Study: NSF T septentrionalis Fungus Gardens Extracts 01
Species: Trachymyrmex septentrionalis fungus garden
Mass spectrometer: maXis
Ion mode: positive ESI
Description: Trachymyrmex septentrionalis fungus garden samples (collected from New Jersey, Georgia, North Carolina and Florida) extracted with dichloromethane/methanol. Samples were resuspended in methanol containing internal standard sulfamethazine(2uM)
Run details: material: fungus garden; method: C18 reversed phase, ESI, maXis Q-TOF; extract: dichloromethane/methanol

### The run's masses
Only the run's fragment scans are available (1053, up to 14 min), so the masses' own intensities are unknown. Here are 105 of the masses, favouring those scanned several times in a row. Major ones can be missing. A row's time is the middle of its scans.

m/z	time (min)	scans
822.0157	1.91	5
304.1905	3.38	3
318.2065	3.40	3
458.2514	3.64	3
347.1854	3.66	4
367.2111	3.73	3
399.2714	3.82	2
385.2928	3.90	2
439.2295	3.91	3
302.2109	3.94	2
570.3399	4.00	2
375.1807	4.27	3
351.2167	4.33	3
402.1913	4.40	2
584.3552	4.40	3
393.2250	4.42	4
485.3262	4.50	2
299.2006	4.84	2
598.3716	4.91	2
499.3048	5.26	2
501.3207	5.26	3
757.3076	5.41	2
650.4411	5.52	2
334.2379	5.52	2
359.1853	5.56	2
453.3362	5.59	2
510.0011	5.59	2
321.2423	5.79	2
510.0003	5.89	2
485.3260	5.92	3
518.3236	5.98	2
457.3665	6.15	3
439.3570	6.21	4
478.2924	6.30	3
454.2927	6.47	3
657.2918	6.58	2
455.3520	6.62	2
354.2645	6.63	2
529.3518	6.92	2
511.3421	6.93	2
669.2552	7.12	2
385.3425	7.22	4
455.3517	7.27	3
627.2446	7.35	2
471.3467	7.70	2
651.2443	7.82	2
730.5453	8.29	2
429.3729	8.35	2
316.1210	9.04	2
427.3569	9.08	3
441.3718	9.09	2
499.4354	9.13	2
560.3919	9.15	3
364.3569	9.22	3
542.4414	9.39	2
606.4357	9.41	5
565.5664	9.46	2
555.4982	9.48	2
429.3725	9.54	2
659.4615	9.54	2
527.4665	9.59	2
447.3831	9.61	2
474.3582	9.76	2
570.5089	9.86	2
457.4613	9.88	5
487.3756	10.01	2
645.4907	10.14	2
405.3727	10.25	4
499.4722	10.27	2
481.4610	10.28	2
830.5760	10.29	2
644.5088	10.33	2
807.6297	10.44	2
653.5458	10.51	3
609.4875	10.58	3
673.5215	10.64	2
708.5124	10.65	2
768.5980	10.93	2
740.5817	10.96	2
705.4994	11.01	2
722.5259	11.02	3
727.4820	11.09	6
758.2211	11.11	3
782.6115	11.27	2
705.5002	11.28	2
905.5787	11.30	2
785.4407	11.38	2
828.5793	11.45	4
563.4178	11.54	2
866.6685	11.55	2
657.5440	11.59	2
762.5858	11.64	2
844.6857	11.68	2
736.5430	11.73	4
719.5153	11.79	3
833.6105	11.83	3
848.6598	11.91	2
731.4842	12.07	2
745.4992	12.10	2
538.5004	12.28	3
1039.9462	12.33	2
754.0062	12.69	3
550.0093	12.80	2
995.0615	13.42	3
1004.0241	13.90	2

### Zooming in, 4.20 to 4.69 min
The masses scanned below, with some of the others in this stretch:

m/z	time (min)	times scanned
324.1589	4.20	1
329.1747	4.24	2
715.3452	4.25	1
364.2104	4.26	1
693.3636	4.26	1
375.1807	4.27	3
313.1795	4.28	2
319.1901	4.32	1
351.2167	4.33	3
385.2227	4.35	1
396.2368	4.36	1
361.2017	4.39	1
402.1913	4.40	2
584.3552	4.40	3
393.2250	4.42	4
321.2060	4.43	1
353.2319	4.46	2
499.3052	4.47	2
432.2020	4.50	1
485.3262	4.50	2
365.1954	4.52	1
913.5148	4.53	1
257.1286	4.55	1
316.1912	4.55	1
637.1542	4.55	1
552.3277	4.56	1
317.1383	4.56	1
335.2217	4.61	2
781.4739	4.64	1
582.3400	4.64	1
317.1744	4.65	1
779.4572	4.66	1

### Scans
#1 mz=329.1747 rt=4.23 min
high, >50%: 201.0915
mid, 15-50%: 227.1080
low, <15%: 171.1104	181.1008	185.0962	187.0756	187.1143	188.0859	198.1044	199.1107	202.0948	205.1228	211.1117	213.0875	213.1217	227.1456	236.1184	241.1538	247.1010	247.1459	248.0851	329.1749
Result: C20H25O4+; most likely C20H24O4 as [M+H]+. No structure assigned. Class: Prenol lipids.
Peak formulas, by exact mass:
329.1749: precursor
211.1117: C15H15O+
205.1228: C13H17O2+
201.0915: C13H13O2+
199.1107: C14H15O+
187.0756: C12H11O2+
185.0962: C13H13O+
181.1008: C14H13+

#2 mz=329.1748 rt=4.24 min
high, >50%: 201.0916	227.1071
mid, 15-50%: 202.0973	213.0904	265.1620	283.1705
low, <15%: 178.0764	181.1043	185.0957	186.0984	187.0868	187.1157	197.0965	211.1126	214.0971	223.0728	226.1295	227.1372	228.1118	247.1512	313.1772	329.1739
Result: C20H25O4+; most likely C20H24O4 as [M+H]+. No structure assigned.
Peak formulas, by exact mass:
329.1739: precursor
227.1071: C15H15O2+
213.0904: C14H13O2+
201.0916: C13H13O2+
197.0965: C14H13O+
185.0957: C13H13O+

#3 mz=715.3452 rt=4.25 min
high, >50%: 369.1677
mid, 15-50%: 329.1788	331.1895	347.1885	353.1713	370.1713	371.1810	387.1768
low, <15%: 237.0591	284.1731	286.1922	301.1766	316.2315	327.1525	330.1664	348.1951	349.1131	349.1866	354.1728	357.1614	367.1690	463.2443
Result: Tentative composition C40H52NaO10+.
Peak formulas, by exact mass:
463.2443: C27H36NaO5+
387.1768: C20H28NaO6+
371.1810: C20H28NaO5+
367.1690: C26H23O2+
353.1713: C20H26NaO4+
349.1866: C16H29O8+
349.1131: C14H21O10+
331.1895: C20H27O4+
329.1788: C13H29O9+
301.1766: C17H26NaO3+

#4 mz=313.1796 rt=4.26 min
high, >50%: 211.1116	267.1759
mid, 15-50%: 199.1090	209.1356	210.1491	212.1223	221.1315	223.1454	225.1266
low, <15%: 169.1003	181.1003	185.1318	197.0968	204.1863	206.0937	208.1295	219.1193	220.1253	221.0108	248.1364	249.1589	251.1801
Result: Composition C20H25O3+; not identified further.

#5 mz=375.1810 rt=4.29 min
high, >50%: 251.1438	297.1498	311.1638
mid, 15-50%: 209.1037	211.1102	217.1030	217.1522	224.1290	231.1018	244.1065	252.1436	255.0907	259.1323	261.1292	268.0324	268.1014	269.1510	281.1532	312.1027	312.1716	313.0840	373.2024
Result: Composition C21H27O6+; not identified further. A better scan would help confirm this.

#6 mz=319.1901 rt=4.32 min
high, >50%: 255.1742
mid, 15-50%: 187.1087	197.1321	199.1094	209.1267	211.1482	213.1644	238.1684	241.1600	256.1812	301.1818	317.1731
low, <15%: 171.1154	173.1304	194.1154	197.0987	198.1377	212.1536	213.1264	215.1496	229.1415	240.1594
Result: C19H27O4+; most likely C19H26O4 as [M+H]+. No structure assigned.

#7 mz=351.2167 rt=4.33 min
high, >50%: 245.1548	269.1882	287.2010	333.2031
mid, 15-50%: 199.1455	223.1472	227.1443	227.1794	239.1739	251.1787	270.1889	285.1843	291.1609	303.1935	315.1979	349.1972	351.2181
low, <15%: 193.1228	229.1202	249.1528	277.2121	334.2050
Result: Composition C20H31O5+; not identified further.

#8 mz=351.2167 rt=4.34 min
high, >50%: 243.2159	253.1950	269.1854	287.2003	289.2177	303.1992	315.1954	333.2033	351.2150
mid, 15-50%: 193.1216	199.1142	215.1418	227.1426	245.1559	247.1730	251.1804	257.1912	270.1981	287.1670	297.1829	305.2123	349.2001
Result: Composition C20H31O5+; not identified further.

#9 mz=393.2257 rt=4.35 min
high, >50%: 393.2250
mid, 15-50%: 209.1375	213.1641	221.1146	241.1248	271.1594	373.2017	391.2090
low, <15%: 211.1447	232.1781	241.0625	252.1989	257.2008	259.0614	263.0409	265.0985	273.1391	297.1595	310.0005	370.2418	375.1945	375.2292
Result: Tentative composition C20H34NaO6+. A better scan would help confirm this.

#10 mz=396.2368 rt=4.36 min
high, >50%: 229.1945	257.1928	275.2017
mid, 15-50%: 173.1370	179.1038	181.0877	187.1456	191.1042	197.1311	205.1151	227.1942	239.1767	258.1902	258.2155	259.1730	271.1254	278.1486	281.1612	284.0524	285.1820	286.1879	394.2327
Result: Tentative composition C21H34NO6+. Much of the strong signal is not assigned to this ion.

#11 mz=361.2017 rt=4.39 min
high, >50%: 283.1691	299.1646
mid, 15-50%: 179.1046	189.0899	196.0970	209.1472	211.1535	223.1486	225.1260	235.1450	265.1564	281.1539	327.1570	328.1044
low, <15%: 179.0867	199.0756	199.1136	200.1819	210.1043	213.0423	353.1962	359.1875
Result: Tentative composition C21H29O5+.

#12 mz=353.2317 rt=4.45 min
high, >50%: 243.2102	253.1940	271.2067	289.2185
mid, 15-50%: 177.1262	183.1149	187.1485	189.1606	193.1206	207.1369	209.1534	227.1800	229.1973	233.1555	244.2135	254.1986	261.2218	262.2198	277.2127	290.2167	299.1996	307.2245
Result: C20H33O5+; most likely C20H32O5 as [M+H]+. No structure assigned.

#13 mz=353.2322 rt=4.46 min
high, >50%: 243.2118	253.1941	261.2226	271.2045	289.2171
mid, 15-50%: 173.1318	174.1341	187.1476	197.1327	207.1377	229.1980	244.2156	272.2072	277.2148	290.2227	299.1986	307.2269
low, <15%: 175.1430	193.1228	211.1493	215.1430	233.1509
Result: C20H33O5+; most likely C20H32O5 as [M+H]+. No structure assigned.
Peak formulas, by exact mass:
307.2269: C19H31O3+ loss of CH2O2
289.2171: C19H29O2+ loss of CH2O2 + H2O
277.2148: C18H29O2+ loss of C2H4O3
271.2045: C19H27O+
253.1941: C19H25+
207.1377: C13H19O2+
193.1228: C12H17O2+
187.1476: C14H19+
173.1318: C13H17+

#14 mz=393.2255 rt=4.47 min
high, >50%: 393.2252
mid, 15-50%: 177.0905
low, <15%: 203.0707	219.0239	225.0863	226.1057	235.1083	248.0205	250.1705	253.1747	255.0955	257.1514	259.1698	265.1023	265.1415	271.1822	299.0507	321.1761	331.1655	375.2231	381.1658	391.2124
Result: Tentative composition C20H34NaO6+. A better scan would help confirm this.

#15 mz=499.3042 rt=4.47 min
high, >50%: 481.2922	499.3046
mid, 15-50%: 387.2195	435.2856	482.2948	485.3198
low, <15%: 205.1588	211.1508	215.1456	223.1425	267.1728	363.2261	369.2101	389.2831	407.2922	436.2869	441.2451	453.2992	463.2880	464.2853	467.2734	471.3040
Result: Tentative composition C30H43O6+.

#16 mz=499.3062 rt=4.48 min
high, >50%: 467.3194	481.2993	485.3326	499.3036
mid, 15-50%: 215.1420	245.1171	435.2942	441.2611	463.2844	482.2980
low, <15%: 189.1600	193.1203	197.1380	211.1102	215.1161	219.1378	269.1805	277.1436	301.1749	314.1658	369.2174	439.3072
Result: Tentative composition C30H43O6+. A better scan would help confirm this.

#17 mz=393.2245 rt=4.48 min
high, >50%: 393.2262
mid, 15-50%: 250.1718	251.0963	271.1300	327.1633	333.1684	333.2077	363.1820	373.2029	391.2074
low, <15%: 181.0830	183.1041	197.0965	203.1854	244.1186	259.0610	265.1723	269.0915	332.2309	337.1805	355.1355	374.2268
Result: Tentative composition C20H34NaO6+. A better scan would help confirm this. Much of the strong signal is not assigned to this ion.

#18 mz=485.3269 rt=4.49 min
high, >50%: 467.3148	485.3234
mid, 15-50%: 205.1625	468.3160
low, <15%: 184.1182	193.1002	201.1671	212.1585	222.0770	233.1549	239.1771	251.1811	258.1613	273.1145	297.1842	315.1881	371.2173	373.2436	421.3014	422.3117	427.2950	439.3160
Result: Tentative composition C30H45O5+.

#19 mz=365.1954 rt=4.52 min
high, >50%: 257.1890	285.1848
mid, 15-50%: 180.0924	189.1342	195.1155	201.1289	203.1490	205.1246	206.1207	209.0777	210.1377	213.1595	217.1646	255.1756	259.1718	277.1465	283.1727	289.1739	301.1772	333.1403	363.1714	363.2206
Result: Composition C20H29O6+; not identified further. Much of the strong signal is not assigned to this ion.

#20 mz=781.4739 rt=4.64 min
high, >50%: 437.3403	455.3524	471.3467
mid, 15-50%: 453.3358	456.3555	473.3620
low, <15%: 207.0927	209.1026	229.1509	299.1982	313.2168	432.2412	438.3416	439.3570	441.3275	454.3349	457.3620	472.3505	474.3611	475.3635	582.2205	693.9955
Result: C42H69O13+; most likely C42H68O13 as [M+H]+. No structure assigned.
Peak formulas, by exact mass:
475.3635: C26H51O7+
473.3620: C30H49O4+
471.3467: C30H47O4+
455.3524: C30H47O3+
453.3358: C30H45O3+
437.3403: C30H45O2+
313.2168: C21H29O2+

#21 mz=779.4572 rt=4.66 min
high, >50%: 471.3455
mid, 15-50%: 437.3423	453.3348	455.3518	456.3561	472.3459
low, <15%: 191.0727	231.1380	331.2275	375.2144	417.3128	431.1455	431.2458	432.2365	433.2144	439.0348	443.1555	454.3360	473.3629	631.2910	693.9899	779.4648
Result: Tentative composition C42H67O13+.
Peak formulas, by exact mass:
779.4648: precursor
473.3629: C30H49O4+
471.3455: C30H47O4+
455.3518: C30H47O3+
453.3348: C30H45O3+
437.3423: C30H45O2+
417.3128: C30H41O+

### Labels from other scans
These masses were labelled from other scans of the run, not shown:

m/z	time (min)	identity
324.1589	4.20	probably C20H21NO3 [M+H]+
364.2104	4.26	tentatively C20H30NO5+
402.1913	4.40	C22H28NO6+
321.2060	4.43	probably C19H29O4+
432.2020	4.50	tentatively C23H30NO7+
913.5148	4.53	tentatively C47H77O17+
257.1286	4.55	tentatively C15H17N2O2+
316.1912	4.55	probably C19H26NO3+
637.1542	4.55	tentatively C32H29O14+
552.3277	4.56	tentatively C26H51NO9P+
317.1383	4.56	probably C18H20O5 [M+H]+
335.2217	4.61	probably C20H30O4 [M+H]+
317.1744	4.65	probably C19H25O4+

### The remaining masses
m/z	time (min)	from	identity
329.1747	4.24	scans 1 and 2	probably C20H24O4 [M+H]+
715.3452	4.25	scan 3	tentatively C40H52NaO10+
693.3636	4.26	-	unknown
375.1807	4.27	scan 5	probably C21H27O6+
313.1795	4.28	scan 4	probably C20H25O3+
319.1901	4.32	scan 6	probably C19H26O4 [M+H]+
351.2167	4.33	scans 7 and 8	probably C20H31O5+
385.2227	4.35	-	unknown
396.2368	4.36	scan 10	tentatively C21H34NO6+ (the spectrum may be mixed)
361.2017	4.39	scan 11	tentatively C21H29O5+
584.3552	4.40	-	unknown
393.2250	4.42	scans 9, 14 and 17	tentatively C20H34NaO6+
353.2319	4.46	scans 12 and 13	probably C20H32O5 [M+H]+
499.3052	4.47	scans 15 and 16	tentatively C30H43O6+
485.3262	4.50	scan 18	tentatively C30H45O5+
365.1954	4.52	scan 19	probably C20H29O6+ (the spectrum may be mixed)
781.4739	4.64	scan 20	probably C42H68O13 [M+H]+
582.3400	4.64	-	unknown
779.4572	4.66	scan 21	tentatively C42H67O13+